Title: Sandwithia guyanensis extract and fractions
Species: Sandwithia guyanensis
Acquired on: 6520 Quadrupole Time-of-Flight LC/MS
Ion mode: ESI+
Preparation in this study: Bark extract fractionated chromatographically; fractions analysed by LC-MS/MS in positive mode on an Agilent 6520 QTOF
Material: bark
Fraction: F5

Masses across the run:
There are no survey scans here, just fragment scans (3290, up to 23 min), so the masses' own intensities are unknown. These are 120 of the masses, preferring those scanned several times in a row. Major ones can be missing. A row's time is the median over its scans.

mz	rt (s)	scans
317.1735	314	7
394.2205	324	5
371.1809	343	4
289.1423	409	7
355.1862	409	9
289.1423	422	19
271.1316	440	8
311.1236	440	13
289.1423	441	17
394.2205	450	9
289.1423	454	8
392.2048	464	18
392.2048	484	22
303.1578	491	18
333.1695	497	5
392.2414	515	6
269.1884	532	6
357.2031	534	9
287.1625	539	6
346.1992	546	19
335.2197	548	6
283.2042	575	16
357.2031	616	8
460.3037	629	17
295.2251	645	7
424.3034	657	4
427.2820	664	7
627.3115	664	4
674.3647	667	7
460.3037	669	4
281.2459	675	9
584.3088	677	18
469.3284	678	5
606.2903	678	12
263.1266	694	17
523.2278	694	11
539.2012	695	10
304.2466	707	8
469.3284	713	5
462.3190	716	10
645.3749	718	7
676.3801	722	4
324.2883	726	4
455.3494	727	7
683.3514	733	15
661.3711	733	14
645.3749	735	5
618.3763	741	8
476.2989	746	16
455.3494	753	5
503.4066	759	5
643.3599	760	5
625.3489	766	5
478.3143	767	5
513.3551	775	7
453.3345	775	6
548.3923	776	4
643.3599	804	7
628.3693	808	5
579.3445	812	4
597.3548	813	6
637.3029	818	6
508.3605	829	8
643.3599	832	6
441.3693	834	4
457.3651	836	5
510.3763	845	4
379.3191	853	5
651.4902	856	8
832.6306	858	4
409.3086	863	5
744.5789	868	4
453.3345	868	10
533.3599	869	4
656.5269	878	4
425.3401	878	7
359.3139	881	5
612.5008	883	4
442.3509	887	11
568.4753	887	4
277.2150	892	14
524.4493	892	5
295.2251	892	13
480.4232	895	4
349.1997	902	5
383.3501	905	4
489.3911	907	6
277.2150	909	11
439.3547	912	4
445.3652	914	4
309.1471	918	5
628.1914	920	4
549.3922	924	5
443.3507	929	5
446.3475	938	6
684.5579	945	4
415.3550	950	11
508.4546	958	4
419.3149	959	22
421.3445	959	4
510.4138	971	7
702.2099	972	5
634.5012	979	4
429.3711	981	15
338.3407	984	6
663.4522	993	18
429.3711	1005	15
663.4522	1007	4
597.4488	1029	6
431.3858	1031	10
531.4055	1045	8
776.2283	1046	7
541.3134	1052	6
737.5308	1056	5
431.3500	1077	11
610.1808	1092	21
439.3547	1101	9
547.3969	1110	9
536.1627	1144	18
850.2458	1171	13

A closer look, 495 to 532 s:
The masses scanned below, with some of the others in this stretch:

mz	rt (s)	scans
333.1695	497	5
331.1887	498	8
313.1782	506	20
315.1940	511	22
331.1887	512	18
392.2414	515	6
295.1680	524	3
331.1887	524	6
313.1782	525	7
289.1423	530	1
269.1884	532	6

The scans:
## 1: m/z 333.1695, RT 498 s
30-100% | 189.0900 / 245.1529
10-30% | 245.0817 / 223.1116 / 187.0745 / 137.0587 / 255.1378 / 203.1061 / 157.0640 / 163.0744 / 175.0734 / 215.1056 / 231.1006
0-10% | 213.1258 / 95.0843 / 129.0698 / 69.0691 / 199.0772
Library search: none. Candidate ion formulas, none certain: C20H21N4O+, score 0.49. Low-mass fragments fit 129.0698 C10H9+.

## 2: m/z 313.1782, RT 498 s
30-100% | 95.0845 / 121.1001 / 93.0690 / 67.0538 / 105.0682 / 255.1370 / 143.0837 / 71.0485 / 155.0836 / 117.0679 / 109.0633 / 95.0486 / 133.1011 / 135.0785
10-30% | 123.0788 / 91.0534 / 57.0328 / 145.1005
The ion is C20H25O3+.

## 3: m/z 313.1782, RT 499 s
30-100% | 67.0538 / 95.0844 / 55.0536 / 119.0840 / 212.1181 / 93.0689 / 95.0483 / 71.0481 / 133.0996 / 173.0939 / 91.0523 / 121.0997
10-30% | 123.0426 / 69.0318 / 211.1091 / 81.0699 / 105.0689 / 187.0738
The ion is C20H25O3+. A better scan would help confirm this.

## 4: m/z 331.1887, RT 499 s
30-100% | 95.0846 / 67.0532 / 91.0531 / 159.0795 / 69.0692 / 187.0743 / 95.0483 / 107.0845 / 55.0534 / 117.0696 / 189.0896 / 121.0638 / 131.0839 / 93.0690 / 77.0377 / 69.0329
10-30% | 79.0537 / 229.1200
The ion is C20H27O4+. A better scan would help confirm this.

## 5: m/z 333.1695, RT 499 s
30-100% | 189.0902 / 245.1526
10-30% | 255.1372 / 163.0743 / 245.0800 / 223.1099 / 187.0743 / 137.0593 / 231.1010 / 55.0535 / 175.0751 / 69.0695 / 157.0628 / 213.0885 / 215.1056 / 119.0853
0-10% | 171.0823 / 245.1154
Tentative composition C19H25O5+. The call may need more than this one scan. (p = 0.56).
Fragment ions:
- 255.1372 C17H19O2+ (C2H6O3 lost)
- 245.0800 C14H13O4+ (C5H12O lost)
- 231.1010 C14H15O3+ (C5H10O2 lost)
- 189.0902 C12H13O2+ (C7H12O3 lost)
- 175.0751 C11H11O2+ (C8H14O3 lost)
- 137.0593 C8H9O2+ (C11H16O3 lost)
- 119.0853 C9H11+
- 69.0695 C5H9+
- 55.0535 C4H7+

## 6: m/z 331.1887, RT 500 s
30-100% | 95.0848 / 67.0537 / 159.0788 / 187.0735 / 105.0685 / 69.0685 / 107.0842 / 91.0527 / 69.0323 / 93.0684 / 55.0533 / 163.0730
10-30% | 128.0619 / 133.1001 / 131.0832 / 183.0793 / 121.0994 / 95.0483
The ion is C20H27O4+. A better scan would help confirm this.

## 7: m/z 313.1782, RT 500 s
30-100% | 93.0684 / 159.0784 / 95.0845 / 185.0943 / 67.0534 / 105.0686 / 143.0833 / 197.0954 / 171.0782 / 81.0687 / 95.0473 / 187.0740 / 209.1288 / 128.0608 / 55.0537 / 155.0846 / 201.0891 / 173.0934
Tentative composition C20H25O3+.

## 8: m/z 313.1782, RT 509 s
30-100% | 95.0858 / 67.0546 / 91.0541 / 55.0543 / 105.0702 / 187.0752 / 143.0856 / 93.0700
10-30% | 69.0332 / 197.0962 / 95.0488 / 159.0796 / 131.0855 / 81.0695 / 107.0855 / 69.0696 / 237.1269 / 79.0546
The ion is C20H25O3+. (p = 1.00).
Fragment ions:
- 237.1269 C17H17O+ (C3H8O2 lost)
- 197.0962 C14H13O+ (C6H12O2 lost)
- 187.0752 C12H11O2+ (C8H14O lost)
- 159.0796 C11H11O+ (C9H14O2 lost)
- 143.0856 C11H11+ (C9H14O3 lost)
- 131.0855 C10H11+ (C10H14O3 lost)
- 107.0855 C8H11+
- 105.0702 C8H9+
- 95.0858 C7H11+
- 95.0488 C6H7O+
- 93.0700 C7H9+
- 91.0541 C7H7+
- 81.0695 C6H9+
- 79.0546 C6H7+
- 69.0696 C5H9+
- 69.0332 C4H5O+
- 67.0546 C5H7+
- 55.0543 C4H7+

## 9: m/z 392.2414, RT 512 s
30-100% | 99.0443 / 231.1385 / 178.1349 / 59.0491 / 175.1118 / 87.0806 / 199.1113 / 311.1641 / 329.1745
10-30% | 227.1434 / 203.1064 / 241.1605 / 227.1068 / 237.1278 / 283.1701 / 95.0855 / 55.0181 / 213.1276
C22H34NO5+; most likely C22H30O5 as [M+NH4]+. No structure assigned. (p = 0.75).
Fragment ions:
- 329.1745 C20H25O4+
- 311.1641 C20H23O3+
- 283.1701 C19H23O2+
- 231.1385 C15H19O2+ (C7H15NO3 lost)
- 227.1434 C16H19O+ (C6H15NO4 lost)
- 213.1276 C15H17O+ (C7H17NO4 lost)
- 203.1064 C13H15O2+ (C9H19NO3 lost)
- 199.1113 C14H15O+ (C8H19NO4 lost)
- 178.1349 C12H18O+•
- 175.1118 C12H15O+
- 99.0443 C5H7O2+
- 95.0855 C7H11+
- 87.0806 C5H11O+
- 59.0491 C3H7O+
- 55.0181 C3H3O+

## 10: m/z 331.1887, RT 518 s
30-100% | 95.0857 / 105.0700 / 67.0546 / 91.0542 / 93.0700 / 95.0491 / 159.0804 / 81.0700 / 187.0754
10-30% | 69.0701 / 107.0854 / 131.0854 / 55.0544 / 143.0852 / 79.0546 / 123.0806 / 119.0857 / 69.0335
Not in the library, but it fragments like 9-hydroxy-1,4a-dimethyl-7-propan-2-yl-2,3,4,9,10,10a-hexahydrophenanthrene-1-carboxylic acid (CC(C)c1ccc2c(c1)C(O)CC1C(C)(C(=O)O)CCCC21C) offset by +13.9793 = +O -H2. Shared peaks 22, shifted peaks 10. So [M+H]+ of C20H26O4. Treat the relationship as a lead only.
Fragment ions:
- 187.0754 C12H11O2+ (C8H16O2 lost)
- 159.0804 C11H11O+ (C9H16O3 lost)
- 143.0852 C11H11+ (C9H16O4 lost)
- 131.0854 C10H11+
- 123.0806 C8H11O+
- 119.0857 C9H11+
- 107.0854 C8H11+
- 105.0700 C8H9+
- 95.0857 C7H11+
- 95.0491 C6H7O+
- 93.0700 C7H9+
- 91.0542 C7H7+
- 81.0700 C6H9+
- 79.0546 C6H7+
- 69.0701 C5H9+
- 69.0335 C4H5O+
- 67.0546 C5H7+
- 55.0544 C4H7+

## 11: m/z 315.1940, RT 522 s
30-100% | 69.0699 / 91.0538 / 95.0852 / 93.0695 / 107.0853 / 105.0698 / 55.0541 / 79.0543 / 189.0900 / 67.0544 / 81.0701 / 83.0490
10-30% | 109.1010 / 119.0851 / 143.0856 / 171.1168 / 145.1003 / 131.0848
The ion is C20H27O3+. (p = 1.00).
Fragment ions:
- 171.1168 C13H15+ (C7H12O3 lost)
- 145.1003 C11H13+ (C9H14O3 lost)
- 143.0856 C11H11+ (C9H16O3 lost)
- 131.0848 C10H11+ (C10H16O3 lost)
- 119.0851 C9H11+ (C11H16O3 lost)
- 109.1010 C8H13+
- 107.0853 C8H11+
- 105.0698 C8H9+
- 95.0852 C7H11+
- 93.0695 C7H9+
- 91.0538 C7H7+
- 83.0490 C5H7O+
- 81.0701 C6H9+
- 79.0543 C6H7+
- 69.0699 C5H9+
- 67.0544 C5H7+
- 55.0541 C4H7+

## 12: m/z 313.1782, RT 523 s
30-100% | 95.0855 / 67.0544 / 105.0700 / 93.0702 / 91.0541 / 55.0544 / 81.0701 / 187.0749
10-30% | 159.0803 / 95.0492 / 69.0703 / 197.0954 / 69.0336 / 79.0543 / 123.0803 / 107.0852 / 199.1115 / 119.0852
The ion is C20H25O3+. (p = 1.00).
Fragment ions:
- 199.1115 C14H15O+ (C6H10O2 lost)
- 197.0954 C14H13O+ (C6H12O2 lost)
- 187.0749 C12H11O2+ (C8H14O lost)
- 159.0803 C11H11O+ (C9H14O2 lost)
- 123.0803 C8H11O+ (C12H14O2 lost)
- 119.0852 C9H11+ (C11H14O3 lost)
- 107.0852 C8H11+
- 105.0700 C8H9+
- 95.0855 C7H11+
- 95.0492 C6H7O+
- 93.0702 C7H9+
- 91.0541 C7H7+
- 81.0701 C6H9+
- 79.0543 C6H7+
- 69.0703 C5H9+
- 69.0336 C4H5O+
- 67.0544 C5H7+
- 55.0544 C4H7+

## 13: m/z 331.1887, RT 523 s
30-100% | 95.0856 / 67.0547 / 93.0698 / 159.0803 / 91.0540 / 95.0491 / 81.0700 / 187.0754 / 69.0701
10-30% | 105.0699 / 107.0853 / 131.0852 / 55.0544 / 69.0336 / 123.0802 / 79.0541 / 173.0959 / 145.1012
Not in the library, but it fragments like 9-hydroxy-1,4a-dimethyl-7-propan-2-yl-2,3,4,9,10,10a-hexahydrophenanthrene-1-carboxylic acid (CC(C)c1ccc2c(c1)C(O)CC1C(C)(C(=O)O)CCCC21C) offset by +13.9793 = +O -H2. 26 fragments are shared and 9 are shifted. Likely C20H26O4, observed as [M+H]+. Probably CH2 oxidized to a carbonyl; the site is not known. The scaffold is a hypothesis.
Fragment ions:
- 187.0754 C12H11O2+ (C8H16O2 lost)
- 173.0959 C12H13O+ (C8H14O3 lost)
- 159.0803 C11H11O+ (C9H16O3 lost)
- 145.1012 C11H13+ (C9H14O4 lost)
- 131.0852 C10H11+
- 123.0802 C8H11O+
- 107.0853 C8H11+
- 105.0699 C8H9+
- 95.0856 C7H11+
- 95.0491 C6H7O+
- 93.0698 C7H9+
- 91.0540 C7H7+
- 81.0700 C6H9+
- 79.0541 C6H7+
- 69.0701 C5H9+
- 69.0336 C4H5O+
- 67.0547 C5H7+
- 55.0544 C4H7+

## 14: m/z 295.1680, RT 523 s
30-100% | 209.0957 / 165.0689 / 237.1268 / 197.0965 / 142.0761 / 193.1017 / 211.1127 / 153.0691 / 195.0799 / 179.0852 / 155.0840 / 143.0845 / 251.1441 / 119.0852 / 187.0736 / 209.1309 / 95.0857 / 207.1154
The ion is C20H23O2+. (p = 0.96).
Fragment ions:
- 251.1441 C18H19O+ (C2H4O lost)
- 237.1268 C17H17O+ (C3H6O lost)
- 211.1127 C15H15O+ (C5H8O lost)
- 209.0957 C15H13O+ (C5H10O lost)
- 197.0965 C14H13O+ (C6H10O lost)
- 195.0799 C14H11O+ (C6H12O lost)
- 193.1017 C15H13+ (C5H10O2 lost)
- 179.0852 C14H11+ (C6H12O2 lost)
- 153.0691 C12H9+ (C8H14O2 lost)
- 119.0852 C9H11+ (C11H12O2 lost)
- 95.0857 C7H11+

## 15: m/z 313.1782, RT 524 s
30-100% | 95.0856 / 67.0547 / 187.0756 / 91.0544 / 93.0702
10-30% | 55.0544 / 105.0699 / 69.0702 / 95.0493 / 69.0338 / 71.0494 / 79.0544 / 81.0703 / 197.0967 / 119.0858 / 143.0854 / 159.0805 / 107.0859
The ion is C20H25O3+. (p = 1.00).
Fragment ions:
- 197.0967 C14H13O+ (C6H12O2 lost)
- 187.0756 C12H11O2+ (C8H14O lost)
- 159.0805 C11H11O+ (C9H14O2 lost)
- 143.0854 C11H11+ (C9H14O3 lost)
- 119.0858 C9H11+ (C11H14O3 lost)
- 107.0859 C8H11+
- 105.0699 C8H9+
- 95.0856 C7H11+
- 95.0493 C6H7O+
- 93.0702 C7H9+
- 91.0544 C7H7+
- 81.0703 C6H9+
- 79.0544 C6H7+
- 71.0494 C4H7O+
- 69.0702 C5H9+
- 69.0338 C4H5O+
- 67.0547 C5H7+
- 55.0544 C4H7+

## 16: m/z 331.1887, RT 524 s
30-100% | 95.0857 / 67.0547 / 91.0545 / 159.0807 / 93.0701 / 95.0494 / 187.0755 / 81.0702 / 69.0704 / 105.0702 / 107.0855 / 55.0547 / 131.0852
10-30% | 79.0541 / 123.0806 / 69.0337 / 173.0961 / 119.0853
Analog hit: 9-hydroxy-1,4a-dimethyl-7-propan-2-yl-2,3,4,9,10,10a-hexahydrophenanthrene-1-carboxylic acid | CC(C)c1ccc2c(c1)C(O)CC1C(C)(C(=O)O)CCCC21C | [M+H]+ | delta +13.9793 | +O -H2. 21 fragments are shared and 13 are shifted. Formula C20H26O4, [M+H]+. Treat the relationship as a lead only.
Fragment ions:
- 187.0755 C12H11O2+ (C8H16O2 lost)
- 173.0961 C12H13O+ (C8H14O3 lost)
- 159.0807 C11H11O+ (C9H16O3 lost)
- 131.0852 C10H11+
- 123.0806 C8H11O+
- 119.0853 C9H11+
- 107.0855 C8H11+
- 105.0702 C8H9+
- 95.0857 C7H11+
- 95.0494 C6H7O+
- 93.0701 C7H9+
- 91.0545 C7H7+
- 81.0702 C6H9+
- 79.0541 C6H7+
- 69.0704 C5H9+
- 69.0337 C4H5O+
- 67.0547 C5H7+
- 55.0547 C4H7+

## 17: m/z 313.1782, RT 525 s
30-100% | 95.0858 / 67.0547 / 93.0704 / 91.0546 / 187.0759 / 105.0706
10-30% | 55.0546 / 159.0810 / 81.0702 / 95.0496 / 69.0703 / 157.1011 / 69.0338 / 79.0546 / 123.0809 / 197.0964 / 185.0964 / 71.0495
The ion is C20H25O3+. (p = 1.00).
Fragment ions:
- 197.0964 C14H13O+ (C6H12O2 lost)
- 187.0759 C12H11O2+ (C8H14O lost)
- 185.0964 C13H13O+ (C7H12O2 lost)
- 159.0810 C11H11O+ (C9H14O2 lost)
- 157.1011 C12H13+ (C8H12O3 lost)
- 123.0809 C8H11O+ (C12H14O2 lost)
- 105.0706 C8H9+
- 95.0858 C7H11+
- 95.0496 C6H7O+
- 93.0704 C7H9+
- 91.0546 C7H7+
- 81.0702 C6H9+
- 79.0546 C6H7+
- 71.0495 C4H7O+
- 69.0703 C5H9+
- 69.0338 C4H5O+
- 67.0547 C5H7+
- 55.0546 C4H7+

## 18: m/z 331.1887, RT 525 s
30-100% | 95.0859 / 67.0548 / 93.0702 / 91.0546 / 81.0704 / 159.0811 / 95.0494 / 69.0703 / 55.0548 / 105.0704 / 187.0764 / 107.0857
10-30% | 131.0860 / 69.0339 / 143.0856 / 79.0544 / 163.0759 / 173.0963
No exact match. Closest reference: 9-hydroxy-1,4a-dimethyl-7-propan-2-yl-2,3,4,9,10,10a-hexahydrophenanthrene-1-carboxylic acid, CC(C)c1ccc2c(c1)C(O)CC1C(C)(C(=O)O)CCCC21C ([M+H]+ 317.2111), shifted by +13.9793 (+O -H2). (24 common, 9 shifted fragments) So [M+H]+ of C20H26O4. The scaffold is a hypothesis.
Fragment ions:
- 187.0764 C12H11O2+ (C8H16O2 lost)
- 173.0963 C12H13O+ (C8H14O3 lost)
- 163.0759 C10H11O2+ (C10H16O2 lost)
- 159.0811 C11H11O+ (C9H16O3 lost)
- 143.0856 C11H11+ (C9H16O4 lost)
- 131.0860 C10H11+
- 107.0857 C8H11+
- 105.0704 C8H9+
- 95.0859 C7H11+
- 95.0494 C6H7O+
- 93.0702 C7H9+
- 91.0546 C7H7+
- 81.0704 C6H9+
- 79.0544 C6H7+
- 69.0703 C5H9+
- 69.0339 C4H5O+
- 67.0548 C5H7+
- 55.0548 C4H7+

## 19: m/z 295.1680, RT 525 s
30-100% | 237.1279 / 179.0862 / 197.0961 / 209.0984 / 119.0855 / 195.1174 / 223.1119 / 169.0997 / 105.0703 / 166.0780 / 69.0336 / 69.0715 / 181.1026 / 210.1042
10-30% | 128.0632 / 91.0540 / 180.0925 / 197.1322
The ion is C20H23O2+. (p = 0.92).
Fragment ions:
- 237.1279 C17H17O+ (C3H6O lost)
- 223.1119 C16H15O+ (C4H8O lost)
- 197.1322 C15H17+ (C5H6O2 lost)
- 197.0961 C14H13O+ (C6H10O lost)
- 195.1174 C15H15+ (C5H8O2 lost)
- 180.0925 C14H12+•
- 179.0862 C14H11+ (C6H12O2 lost)
- 166.0780 C13H10+•
- 119.0855 C9H11+ (C11H12O2 lost)
- 105.0703 C8H9+ (C12H14O2 lost)
- 91.0540 C7H7+
- 69.0336 C4H5O+

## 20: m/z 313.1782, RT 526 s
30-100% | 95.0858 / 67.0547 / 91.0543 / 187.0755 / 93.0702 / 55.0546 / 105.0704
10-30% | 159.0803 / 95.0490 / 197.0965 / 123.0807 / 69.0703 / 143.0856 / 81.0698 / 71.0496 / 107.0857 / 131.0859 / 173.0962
The ion is C20H25O3+. (p = 1.00).
Fragment ions:
- 197.0965 C14H13O+ (C6H12O2 lost)
- 187.0755 C12H11O2+ (C8H14O lost)
- 173.0962 C12H13O+ (C8H12O2 lost)
- 159.0803 C11H11O+ (C9H14O2 lost)
- 143.0856 C11H11+ (C9H14O3 lost)
- 131.0859 C10H11+ (C10H14O3 lost)
- 123.0807 C8H11O+ (C12H14O2 lost)
- 107.0857 C8H11+
- 105.0704 C8H9+
- 95.0858 C7H11+
- 95.0490 C6H7O+
- 93.0702 C7H9+
- 91.0543 C7H7+
- 81.0698 C6H9+
- 71.0496 C4H7O+
- 69.0703 C5H9+
- 67.0547 C5H7+
- 55.0546 C4H7+

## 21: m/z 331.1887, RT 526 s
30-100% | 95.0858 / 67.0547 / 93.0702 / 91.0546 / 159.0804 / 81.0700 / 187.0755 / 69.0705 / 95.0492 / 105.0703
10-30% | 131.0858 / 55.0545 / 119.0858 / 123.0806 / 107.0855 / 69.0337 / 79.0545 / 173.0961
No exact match. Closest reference: 9-hydroxy-1,4a-dimethyl-7-propan-2-yl-2,3,4,9,10,10a-hexahydrophenanthrene-1-carboxylic acid, CC(C)c1ccc2c(c1)C(O)CC1C(C)(C(=O)O)CCCC21C ([M+H]+ 317.2111), shifted by +13.9793 (+O -H2). (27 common, 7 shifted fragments) So [M+H]+ of C20H26O4. Suggests CH2 oxidized to a carbonyl. The scaffold is a hypothesis.
Fragment ions:
- 187.0755 C12H11O2+ (C8H16O2 lost)
- 173.0961 C12H13O+ (C8H14O3 lost)
- 159.0804 C11H11O+ (C9H16O3 lost)
- 131.0858 C10H11+
- 123.0806 C8H11O+
- 119.0858 C9H11+
- 107.0855 C8H11+
- 105.0703 C8H9+
- 95.0858 C7H11+
- 95.0492 C6H7O+
- 93.0702 C7H9+
- 91.0546 C7H7+
- 81.0700 C6H9+
- 79.0545 C6H7+
- 69.0705 C5H9+
- 69.0337 C4H5O+
- 67.0547 C5H7+
- 55.0545 C4H7+

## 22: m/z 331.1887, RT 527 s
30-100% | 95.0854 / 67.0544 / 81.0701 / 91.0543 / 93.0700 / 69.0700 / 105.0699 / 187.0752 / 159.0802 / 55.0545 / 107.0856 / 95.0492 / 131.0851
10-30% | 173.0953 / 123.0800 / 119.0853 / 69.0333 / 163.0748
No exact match. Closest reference: 9-hydroxy-1,4a-dimethyl-7-propan-2-yl-2,3,4,9,10,10a-hexahydrophenanthrene-1-carboxylic acid, CC(C)c1ccc2c(c1)C(O)CC1C(C)(C(=O)O)CCCC21C ([M+H]+ 317.2111), shifted by +13.9793 (+O -H2). 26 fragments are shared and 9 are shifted. Ion C20H27O4+, neutral C20H26O4. Suggests CH2 oxidized to a carbonyl. Treat the relationship as a lead only.
Fragment ions:
- 187.0752 C12H11O2+ (C8H16O2 lost)
- 173.0953 C12H13O+ (C8H14O3 lost)
- 163.0748 C10H11O2+ (C10H16O2 lost)
- 159.0802 C11H11O+ (C9H16O3 lost)
- 131.0851 C10H11+
- 123.0800 C8H11O+
- 119.0853 C9H11+
- 107.0856 C8H11+
- 105.0699 C8H9+
- 95.0854 C7H11+
- 95.0492 C6H7O+
- 93.0700 C7H9+
- 91.0543 C7H7+
- 81.0701 C6H9+
- 69.0700 C5H9+
- 69.0333 C4H5O+
- 67.0544 C5H7+
- 55.0545 C4H7+

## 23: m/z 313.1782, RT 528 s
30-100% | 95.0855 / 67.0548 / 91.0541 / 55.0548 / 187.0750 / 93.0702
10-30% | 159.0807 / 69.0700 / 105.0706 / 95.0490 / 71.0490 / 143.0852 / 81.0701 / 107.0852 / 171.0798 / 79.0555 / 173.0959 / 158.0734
The ion is C20H25O3+. (p = 1.00).
Fragment ions:
- 187.0750 C12H11O2+ (C8H14O lost)
- 173.0959 C12H13O+ (C8H12O2 lost)
- 171.0798 C12H11O+ (C8H14O2 lost)
- 159.0807 C11H11O+ (C9H14O2 lost)
- 158.0734 C11H10O+•
- 143.0852 C11H11+ (C9H14O3 lost)
- 107.0852 C8H11+
- 105.0706 C8H9+
- 95.0855 C7H11+
- 95.0490 C6H7O+
- 93.0702 C7H9+
- 91.0541 C7H7+
- 81.0701 C6H9+
- 71.0490 C4H7O+
- 69.0700 C5H9+
- 67.0548 C5H7+
- 55.0548 C4H7+

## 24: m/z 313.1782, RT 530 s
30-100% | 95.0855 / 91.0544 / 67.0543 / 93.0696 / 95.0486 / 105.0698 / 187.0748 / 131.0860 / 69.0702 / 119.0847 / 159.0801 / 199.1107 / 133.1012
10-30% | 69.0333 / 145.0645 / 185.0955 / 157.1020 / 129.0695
The ion is C20H25O3+. (p = 1.00).
Fragment ions:
- 187.0748 C12H11O2+ (C8H14O lost)
- 185.0955 C13H13O+ (C7H12O2 lost)
- 159.0801 C11H11O+ (C9H14O2 lost)
- 157.1020 C12H13+ (C8H12O3 lost)
- 145.0645 C10H9O+ (C10H16O2 lost)
- 133.1012 C10H13+ (C10H12O3 lost)
- 131.0860 C10H11+ (C10H14O3 lost)
- 129.0695 C10H9+ (C10H16O3 lost)
- 119.0847 C9H11+ (C11H14O3 lost)
- 105.0698 C8H9+
- 95.0855 C7H11+
- 95.0486 C6H7O+
- 93.0696 C7H9+
- 91.0544 C7H7+
- 69.0702 C5H9+
- 69.0333 C4H5O+
- 67.0543 C5H7+

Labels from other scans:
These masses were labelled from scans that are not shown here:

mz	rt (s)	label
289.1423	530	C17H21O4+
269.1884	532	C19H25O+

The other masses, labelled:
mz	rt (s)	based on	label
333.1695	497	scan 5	tentatively C19H25O5+
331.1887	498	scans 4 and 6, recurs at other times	probably C20H27O4+ (perhaps background, or a peak's tail)
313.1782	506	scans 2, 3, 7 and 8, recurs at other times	probably C20H25O3+ (perhaps background, or a peak's tail)
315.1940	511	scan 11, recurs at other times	C20H27O3+ (perhaps background, or a peak's tail)
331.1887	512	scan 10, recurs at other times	probably C20H26O4 [M+H]+ (perhaps background, or a peak's tail)
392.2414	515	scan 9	probably C22H30O5 [M+NH4]+
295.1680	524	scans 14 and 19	C20H23O2+
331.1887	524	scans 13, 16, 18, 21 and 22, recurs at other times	probably C20H26O4 [M+H]+ (perhaps background, or a peak's tail)
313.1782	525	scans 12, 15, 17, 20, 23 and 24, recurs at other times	C20H25O3+ (perhaps background, or a peak's tail)